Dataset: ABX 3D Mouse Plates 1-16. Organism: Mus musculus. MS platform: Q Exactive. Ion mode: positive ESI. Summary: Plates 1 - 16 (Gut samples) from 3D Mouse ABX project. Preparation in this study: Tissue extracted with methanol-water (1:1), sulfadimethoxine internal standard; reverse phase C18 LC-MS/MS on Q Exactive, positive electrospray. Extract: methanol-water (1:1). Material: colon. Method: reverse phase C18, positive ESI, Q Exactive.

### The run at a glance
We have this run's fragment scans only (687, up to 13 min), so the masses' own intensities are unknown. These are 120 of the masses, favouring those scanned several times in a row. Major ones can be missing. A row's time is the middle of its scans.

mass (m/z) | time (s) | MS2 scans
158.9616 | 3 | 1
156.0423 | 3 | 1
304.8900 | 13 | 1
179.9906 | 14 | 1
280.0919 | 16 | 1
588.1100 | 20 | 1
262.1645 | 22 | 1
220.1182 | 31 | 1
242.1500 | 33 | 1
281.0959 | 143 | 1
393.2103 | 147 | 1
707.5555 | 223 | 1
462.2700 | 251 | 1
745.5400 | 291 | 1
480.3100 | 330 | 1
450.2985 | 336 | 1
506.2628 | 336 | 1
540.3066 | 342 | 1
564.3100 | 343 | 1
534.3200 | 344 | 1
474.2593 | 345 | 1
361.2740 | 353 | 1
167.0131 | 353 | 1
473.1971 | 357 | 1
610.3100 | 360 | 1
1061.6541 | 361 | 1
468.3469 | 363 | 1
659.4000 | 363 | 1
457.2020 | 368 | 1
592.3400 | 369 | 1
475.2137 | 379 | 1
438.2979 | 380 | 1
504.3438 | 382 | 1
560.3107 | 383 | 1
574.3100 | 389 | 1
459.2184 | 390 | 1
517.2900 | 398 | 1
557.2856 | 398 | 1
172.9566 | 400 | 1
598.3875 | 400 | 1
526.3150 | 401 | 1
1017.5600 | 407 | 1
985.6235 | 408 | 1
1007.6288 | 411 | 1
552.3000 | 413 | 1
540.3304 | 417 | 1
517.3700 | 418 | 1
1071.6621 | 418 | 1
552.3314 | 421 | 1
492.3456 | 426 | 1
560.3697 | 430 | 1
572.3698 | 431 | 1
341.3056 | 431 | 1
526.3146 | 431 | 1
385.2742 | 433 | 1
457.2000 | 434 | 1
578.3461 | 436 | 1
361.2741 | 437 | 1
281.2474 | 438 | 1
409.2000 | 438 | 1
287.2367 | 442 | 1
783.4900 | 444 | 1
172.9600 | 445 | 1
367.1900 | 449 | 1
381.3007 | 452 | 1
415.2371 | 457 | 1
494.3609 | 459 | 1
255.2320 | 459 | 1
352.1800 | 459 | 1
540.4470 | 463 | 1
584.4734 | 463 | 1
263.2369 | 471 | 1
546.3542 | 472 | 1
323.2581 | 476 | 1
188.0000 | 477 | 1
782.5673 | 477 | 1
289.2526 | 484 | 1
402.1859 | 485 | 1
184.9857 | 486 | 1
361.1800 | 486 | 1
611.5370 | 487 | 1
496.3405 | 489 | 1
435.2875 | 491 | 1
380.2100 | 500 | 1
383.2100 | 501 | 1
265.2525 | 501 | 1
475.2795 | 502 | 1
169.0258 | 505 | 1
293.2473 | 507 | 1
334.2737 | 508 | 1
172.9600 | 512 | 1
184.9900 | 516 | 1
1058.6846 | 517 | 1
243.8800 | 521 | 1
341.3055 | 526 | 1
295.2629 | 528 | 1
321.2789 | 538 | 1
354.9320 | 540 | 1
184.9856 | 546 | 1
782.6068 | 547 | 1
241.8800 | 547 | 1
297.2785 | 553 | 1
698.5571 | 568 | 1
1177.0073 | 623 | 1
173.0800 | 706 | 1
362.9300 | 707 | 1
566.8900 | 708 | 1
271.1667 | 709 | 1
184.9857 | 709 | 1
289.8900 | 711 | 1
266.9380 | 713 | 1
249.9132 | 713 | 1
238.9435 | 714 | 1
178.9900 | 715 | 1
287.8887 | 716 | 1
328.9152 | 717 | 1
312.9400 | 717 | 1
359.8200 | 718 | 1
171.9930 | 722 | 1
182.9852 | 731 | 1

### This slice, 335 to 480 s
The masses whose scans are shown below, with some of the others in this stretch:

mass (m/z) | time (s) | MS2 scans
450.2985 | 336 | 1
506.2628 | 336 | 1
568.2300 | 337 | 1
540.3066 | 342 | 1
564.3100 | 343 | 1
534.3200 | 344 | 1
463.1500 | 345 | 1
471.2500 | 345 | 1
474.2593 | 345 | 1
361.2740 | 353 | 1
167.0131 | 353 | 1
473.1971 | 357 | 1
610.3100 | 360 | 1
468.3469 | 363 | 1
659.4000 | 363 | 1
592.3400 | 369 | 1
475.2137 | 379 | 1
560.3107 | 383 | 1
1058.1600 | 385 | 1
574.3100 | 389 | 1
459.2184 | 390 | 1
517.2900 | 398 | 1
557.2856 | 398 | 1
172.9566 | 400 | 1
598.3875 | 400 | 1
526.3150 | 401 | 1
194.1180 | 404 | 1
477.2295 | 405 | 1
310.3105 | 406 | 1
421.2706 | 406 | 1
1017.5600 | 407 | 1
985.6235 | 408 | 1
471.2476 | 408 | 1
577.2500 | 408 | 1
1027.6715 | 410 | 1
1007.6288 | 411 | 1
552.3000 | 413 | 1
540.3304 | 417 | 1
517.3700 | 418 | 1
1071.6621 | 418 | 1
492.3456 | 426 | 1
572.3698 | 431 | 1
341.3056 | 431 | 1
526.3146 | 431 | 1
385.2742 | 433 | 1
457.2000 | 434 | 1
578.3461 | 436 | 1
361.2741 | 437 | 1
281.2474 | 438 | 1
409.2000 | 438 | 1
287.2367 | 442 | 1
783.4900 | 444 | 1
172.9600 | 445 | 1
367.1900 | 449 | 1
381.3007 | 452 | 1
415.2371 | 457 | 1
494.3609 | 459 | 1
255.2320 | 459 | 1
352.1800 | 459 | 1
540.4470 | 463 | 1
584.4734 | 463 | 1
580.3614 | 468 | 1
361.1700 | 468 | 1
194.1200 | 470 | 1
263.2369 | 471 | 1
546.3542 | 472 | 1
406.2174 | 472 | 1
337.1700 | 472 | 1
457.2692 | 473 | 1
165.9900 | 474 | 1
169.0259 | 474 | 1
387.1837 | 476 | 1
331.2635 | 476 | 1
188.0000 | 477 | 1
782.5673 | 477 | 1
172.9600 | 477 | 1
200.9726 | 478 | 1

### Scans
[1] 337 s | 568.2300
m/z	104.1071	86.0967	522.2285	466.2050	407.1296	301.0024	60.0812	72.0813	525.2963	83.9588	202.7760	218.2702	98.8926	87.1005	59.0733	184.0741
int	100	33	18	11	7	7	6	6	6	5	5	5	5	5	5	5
Low-mass fragments fit 104.1071 C5H14NO+, 86.0967 C5H12N+, 72.0813 C4H10N+, 60.0812 C3H10N+. Possible markers: 104.1071 (choline).

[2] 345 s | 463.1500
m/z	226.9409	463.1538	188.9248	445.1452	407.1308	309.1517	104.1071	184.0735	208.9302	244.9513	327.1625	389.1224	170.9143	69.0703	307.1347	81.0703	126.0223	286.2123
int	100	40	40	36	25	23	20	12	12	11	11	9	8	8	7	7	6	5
Low-mass fragments fit 104.1071 C5H14NO+, 81.0703 C6H9+, 69.0703 C5H9+. Possible markers: 104.1071 (choline).

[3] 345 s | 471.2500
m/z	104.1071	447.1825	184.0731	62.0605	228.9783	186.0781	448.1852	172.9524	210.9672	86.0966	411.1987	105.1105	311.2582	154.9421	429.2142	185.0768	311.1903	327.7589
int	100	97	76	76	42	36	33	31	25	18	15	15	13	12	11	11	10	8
Low-mass fragments fit 104.1071 C5H14NO+, 86.0966 C5H12N+, 62.0605 C2H8NO+. Possible markers: 104.1071 (choline).

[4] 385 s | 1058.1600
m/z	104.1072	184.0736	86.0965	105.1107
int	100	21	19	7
Low-mass fragments fit 104.1072 C5H14NO+, 86.0965 C5H12N+. Possible markers: 104.1072 (choline).

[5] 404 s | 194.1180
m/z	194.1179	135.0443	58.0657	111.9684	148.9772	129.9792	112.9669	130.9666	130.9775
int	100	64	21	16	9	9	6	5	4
C11H16NO2+; most likely C11H16NO2 as [M]+. No structure assigned.
Annotated peaks:
- 58.0657 = C3H8N+
- 135.0443 = C8H7O2+
- 194.1179 = precursor
Candidates for C11H16NO2 [M]+, with the chance of each:
- (4-carboxyphenyl)methyl-trimethylazanium, C[N+](C)(C)Cc1ccc(C(=O)O)cc1 51%
- not listed 49%

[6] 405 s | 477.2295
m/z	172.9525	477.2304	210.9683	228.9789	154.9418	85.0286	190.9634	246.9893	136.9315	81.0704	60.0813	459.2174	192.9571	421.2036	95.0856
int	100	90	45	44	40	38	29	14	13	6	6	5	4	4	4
Low-mass fragments fit 85.0286 C4H5O2+, 81.0704 C6H9+, 60.0813 C3H10N+. Possible markers: 85.0286 (the acylcarnitine marker).

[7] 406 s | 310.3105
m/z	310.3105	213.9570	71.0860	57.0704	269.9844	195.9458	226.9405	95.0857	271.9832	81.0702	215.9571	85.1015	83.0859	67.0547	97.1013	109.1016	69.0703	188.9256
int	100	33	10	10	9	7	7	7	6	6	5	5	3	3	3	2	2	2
Tentative composition C20H40NO+. A better scan would help confirm this.

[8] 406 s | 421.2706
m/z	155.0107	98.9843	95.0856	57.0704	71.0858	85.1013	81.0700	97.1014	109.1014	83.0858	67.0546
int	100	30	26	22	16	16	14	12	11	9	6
Tentative composition C21H42O6P+. Class: Glycerophospholipids.
Annotated peaks:
- 57.0704 = C4H9+
- 67.0546 = C5H7+
- 71.0858 = C5H11+
- 81.0700 = C6H9+
- 83.0858 = C6H11+
- 85.1013 = C6H13+
- 95.0856 = C7H11+
- 97.1014 = C7H13+
- 98.9843 = H4O4P+
- 109.1014 = C8H13+
- 155.0107 = C3H8O5P+
Candidates for C21H41O6P [M+H]+, with the chance of each:
- CPA(18:0/0:0), CCCCCCCCCCCCCCCCCC(=O)OCC1COP(=O)(O)O1 41%
- not listed 59%

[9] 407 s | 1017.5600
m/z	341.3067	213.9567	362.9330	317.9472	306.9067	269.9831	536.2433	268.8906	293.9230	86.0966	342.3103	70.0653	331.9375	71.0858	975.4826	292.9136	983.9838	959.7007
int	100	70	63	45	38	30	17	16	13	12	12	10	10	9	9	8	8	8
Low-mass fragments fit 86.0966 C5H12N+, 71.0858 C5H11+, 70.0653 C4H8N+.

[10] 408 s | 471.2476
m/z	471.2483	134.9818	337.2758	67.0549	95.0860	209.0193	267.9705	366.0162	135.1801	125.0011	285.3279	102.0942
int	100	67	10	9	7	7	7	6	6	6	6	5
C22H41NaO7P+; most likely C22H41O7P as [M+Na]+. No structure assigned. Class: Glycerophospholipids. A better scan would help confirm this.
Annotated peaks:
- 67.0549 = C5H7+
- 95.0860 = C7H11+
- 134.9818 = CH5NaO4P+
- 209.0193 = C4H11NaO6P+
- 471.2483 = precursor
Candidates for C22H41O7P [M+Na]+, with the chance of each:
- CCCCCC=CCC=CCCCCCCCC(=O)OCC(O)COP(=O)(O)OC 37%
- CCCCCC=CCC=CCCCCCCCC(=O)OC(CO)COP(=O)(O)OC (in silico) 4%
- not listed 59%

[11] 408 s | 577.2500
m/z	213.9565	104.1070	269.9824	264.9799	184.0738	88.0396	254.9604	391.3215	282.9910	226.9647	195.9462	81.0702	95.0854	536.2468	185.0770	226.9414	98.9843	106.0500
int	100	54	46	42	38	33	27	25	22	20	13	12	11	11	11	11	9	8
Low-mass fragments fit 106.0500 C3H8NO3+, 104.1070 C5H14NO+, 95.0854 C7H11+, 88.0396 C3H6NO2+, 81.0702 C6H9+. Possible markers: 104.1070 (choline).

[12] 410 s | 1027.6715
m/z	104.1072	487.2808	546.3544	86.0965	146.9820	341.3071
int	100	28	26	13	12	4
Low-mass fragments fit 104.1072 C5H14NO+, 86.0965 C5H12N+. Possible markers: 104.1072 (choline).

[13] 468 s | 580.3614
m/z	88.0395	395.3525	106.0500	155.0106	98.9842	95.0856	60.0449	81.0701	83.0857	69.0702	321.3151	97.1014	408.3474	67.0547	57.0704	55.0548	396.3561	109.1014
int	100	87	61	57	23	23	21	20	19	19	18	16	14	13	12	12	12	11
A weak lead: LPS 22:1, C28H54NO9P, [M+H]+.
Annotated peaks:
- 55.0548 = C4H7+
- 57.0704 = C4H9+
- 60.0449 = C2H6NO+
- 67.0547 = C5H7+
- 69.0702 = C5H9+
- 81.0701 = C6H9+
- 83.0857 = C6H11+
- 88.0395 = C3H6NO2+
- 95.0856 = C7H11+
- 97.1014 = C7H13+
- 98.9842 = H4O4P+
- 106.0500 = C3H8NO3+
- 109.1014 = C8H13+
- 155.0106 = C3H8O5P+
- 321.3151 = C22H41O+
- 395.3525 = C25H47O3+
- 408.3474 = C25H46NO3+

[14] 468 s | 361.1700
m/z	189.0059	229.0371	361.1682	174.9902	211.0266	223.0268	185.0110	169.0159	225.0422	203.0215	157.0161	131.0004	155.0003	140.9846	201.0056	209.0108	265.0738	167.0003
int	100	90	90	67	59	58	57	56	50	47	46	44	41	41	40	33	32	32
Probably not a sample metabolite as such: nickel adduct ion, NiC17H35O2S+.

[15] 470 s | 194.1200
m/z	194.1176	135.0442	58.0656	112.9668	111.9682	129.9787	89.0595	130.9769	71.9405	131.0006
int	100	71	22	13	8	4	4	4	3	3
C11H16NO2+; most likely C11H15NO2 as [M+H]+. No structure assigned.
Annotated peaks:
- 58.0656 = C3H8N+
- 135.0442 = C8H7O2+
- 194.1176 = precursor
Candidates for C11H15NO2 [M+H]+, with the chance of each:
- Butyl 4-aminobenzoate, CCCCOC(=O)c1ccc(N)cc1 35%
- pentyl pyridine-4-carboxylate, CCCCCOC(=O)c1ccncc1 4%
- not listed 61%

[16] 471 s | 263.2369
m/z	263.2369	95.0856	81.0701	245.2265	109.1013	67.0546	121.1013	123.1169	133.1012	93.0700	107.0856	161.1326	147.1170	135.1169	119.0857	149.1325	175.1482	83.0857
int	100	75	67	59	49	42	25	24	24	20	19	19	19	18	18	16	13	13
Ion formula C18H31O+; adduct and structure open. Class: Fatty Acyls.
Annotated peaks:
- 67.0546 = C5H7+
- 81.0701 = C6H9+
- 83.0857 = C6H11+
- 93.0700 = C7H9+
- 95.0856 = C7H11+
- 107.0856 = C8H11+
- 109.1013 = C8H13+
- 119.0857 = C9H11+
- 121.1013 = C9H13+
- 123.1169 = C9H15+
- 133.1012 = C10H13+
- 135.1169 = C10H15+
- 147.1170 = C11H15+
- 149.1325 = C11H17+
- 161.1326 = C12H17+
- 175.1482 = C13H19+
- 245.2265 = C18H29+
- 263.2369 = precursor

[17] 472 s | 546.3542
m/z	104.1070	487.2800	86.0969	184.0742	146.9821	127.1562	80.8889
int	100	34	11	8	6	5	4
A weak lead: LPC 18:0, C26H54NO7P, [M+Na]+.
Annotated peaks:
- 86.0969 = C5H12N+
- 104.1070 = C5H14NO+
- 146.9821 = C2H5NaO4P+
- 487.2800 = C23H45NaO7P+

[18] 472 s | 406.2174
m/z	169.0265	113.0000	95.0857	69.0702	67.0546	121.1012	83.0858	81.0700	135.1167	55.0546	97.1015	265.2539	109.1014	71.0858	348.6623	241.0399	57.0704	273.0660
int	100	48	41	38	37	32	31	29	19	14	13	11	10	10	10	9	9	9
Low-mass fragments fit 135.1167 C10H15+, 121.1012 C9H13+, 109.1014 C8H13+, 97.1015 C7H13+, 95.0857 C7H11+, 83.0858 C6H11+, 81.0700 C6H9+, 71.0858 C5H11+, 69.0702 C5H9+, 67.0546 C5H7+, 57.0704 C4H9+, 55.0546 C4H7+.

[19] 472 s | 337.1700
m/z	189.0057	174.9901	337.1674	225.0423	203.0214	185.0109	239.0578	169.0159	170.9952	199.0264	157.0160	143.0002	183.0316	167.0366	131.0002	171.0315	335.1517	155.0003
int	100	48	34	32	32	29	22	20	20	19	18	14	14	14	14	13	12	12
Probably not a sample metabolite as such: nickel adduct ion, NiC15H35O2S+.

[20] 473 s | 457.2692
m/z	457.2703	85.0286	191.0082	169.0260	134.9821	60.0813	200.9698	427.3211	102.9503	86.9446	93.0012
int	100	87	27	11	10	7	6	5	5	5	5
Tentative composition C22H43NaO6P+.
Annotated peaks:
- 85.0286 = C4H5O2+
- 134.9821 = CH5NaO4P+
- 191.0082 = C4H9NaO5P+
- 457.2703 = precursor
Candidates for C22H43O6P [M+Na]+, with the chance of each:
- CCCCCCCCCCCCCCCCCC(=O)OCC1COP(=O)(OC)O1 (in silico) 10%
- not listed 90%

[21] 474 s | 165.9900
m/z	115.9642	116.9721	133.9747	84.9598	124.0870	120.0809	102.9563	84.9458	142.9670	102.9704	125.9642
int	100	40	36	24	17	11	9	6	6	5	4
Likely inorganic or metal-containing ion.

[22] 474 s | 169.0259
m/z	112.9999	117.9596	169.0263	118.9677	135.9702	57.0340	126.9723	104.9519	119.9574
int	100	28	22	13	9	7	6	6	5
C4H10O5P+; most likely C4H9O5P as [M+H]+. No structure assigned. Class: Organic phosphoric acids and derivatives. A better scan would help confirm this.
Annotated peaks:
- 57.0340 = C3H5O+
- 112.9999 = CH6O4P+
- 169.0263 = precursor
Candidates for C4H9O5P [M+H]+, with the chance of each:
- methyl oxiran-2-ylmethyl hydrogen phosphate, COP(=O)(O)OCC1CO1 12%
- COP1(=O)OCC(O)CO1 3%
- not listed 85%

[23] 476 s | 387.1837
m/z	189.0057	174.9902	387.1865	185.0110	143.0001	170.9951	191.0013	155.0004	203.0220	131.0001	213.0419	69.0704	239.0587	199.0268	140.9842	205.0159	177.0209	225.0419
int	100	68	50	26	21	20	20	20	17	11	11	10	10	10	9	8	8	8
Low-mass fragments fit 69.0704 C5H9+.

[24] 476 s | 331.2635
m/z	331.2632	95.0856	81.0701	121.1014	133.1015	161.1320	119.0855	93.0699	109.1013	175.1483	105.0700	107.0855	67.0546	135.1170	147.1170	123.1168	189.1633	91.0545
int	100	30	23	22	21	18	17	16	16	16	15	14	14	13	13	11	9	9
A weak lead: FA 22:4;O, C22H36O3, [M+H-H2O]+.
Annotated peaks:
- 67.0546 = C5H7+
- 81.0701 = C6H9+
- 91.0545 = C7H7+
- 93.0699 = C7H9+
- 95.0856 = C7H11+
- 105.0700 = C8H9+
- 107.0855 = C8H11+
- 109.1013 = C8H13+
- 119.0855 = C9H11+
- 121.1014 = C9H13+
- 123.1168 = C9H15+
- 133.1015 = C10H13+
- 135.1170 = C10H15+
- 147.1170 = C11H15+
- 161.1320 = C12H17+
- 175.1483 = C13H19+
- 189.1633 = C14H21+
- 331.2632 = precursor

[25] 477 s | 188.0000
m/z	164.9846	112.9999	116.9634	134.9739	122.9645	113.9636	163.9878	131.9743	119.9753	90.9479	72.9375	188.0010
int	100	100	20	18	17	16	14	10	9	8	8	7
Likely inorganic or metal-containing ion.

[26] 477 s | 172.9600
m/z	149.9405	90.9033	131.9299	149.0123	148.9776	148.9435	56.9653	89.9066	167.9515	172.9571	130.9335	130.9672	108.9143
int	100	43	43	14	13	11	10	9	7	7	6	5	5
Likely inorganic or metal-containing ion.

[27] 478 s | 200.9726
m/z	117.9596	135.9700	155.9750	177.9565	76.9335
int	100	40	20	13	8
Likely inorganic or metal-containing ion.

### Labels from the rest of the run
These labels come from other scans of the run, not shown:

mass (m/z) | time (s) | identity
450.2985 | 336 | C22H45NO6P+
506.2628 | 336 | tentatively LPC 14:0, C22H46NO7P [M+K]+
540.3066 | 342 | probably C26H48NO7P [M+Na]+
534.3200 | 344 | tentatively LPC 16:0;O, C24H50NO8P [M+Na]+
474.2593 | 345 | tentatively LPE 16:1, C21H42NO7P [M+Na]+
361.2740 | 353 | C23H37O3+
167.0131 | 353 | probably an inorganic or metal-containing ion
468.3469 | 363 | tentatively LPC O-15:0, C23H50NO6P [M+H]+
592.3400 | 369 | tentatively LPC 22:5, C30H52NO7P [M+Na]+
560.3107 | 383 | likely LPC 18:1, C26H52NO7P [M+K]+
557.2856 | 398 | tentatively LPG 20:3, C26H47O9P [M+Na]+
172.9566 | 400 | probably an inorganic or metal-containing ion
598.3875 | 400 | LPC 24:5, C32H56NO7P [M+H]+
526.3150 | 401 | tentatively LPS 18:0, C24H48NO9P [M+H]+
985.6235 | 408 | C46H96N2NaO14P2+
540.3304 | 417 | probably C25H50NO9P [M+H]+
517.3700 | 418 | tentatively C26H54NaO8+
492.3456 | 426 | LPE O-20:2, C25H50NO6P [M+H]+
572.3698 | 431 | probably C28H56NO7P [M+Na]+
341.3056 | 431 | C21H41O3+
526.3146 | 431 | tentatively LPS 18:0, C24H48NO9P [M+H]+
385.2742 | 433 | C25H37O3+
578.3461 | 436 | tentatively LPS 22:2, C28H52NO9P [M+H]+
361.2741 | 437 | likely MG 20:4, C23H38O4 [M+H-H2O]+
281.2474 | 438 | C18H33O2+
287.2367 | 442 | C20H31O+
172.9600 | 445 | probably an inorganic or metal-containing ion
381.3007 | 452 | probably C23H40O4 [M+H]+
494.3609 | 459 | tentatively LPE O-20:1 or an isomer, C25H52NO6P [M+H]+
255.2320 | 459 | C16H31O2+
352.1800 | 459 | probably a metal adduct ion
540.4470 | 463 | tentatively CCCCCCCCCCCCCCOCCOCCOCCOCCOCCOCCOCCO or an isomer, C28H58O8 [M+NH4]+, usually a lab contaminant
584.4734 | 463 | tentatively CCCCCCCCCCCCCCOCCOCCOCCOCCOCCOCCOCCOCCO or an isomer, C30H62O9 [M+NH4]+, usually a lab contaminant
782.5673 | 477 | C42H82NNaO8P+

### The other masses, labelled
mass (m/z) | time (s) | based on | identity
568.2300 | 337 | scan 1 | no label
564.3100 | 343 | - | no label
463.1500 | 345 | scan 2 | no label
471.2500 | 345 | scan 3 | no label
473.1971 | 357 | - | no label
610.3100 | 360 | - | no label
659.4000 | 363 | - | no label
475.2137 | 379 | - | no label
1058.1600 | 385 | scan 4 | no label
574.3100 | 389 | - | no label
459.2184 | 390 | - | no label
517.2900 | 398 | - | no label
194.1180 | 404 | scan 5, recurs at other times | probably C11H16NO2 [M]+ (perhaps background, or a peak's tail)
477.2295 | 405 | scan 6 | no label
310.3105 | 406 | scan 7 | tentatively C20H40NO+
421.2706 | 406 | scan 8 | tentatively C21H42O6P+
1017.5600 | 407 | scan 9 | no label
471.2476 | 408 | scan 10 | probably C22H41O7P [M+Na]+
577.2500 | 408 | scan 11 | no label
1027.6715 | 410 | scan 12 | no label
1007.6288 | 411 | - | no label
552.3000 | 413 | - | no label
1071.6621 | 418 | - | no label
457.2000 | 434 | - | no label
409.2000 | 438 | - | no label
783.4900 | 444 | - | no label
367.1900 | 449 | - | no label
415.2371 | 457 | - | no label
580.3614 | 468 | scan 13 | tentatively LPS 22:1, C28H54NO9P [M+H]+
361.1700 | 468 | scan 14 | probably a nickel adduct ion
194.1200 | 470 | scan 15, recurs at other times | probably C11H15NO2 [M+H]+ (perhaps background, or a peak's tail)
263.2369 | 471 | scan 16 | C18H31O+
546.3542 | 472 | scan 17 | tentatively LPC 18:0, C26H54NO7P [M+Na]+
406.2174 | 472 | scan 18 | no label
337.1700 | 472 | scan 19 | probably a nickel adduct ion
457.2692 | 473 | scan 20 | tentatively C22H43NaO6P+
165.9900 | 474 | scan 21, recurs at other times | probably an inorganic or metal-containing ion (perhaps background, or a peak's tail)
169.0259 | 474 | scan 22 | probably C4H9O5P [M+H]+
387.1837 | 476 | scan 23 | no label
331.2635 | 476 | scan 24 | tentatively FA 22:4;O, C22H36O3 [M+H-H2O]+
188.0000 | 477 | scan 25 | probably an inorganic or metal-containing ion
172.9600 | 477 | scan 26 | probably an inorganic or metal-containing ion
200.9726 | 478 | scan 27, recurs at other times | probably an inorganic or metal-containing ion (perhaps background, or a peak's tail)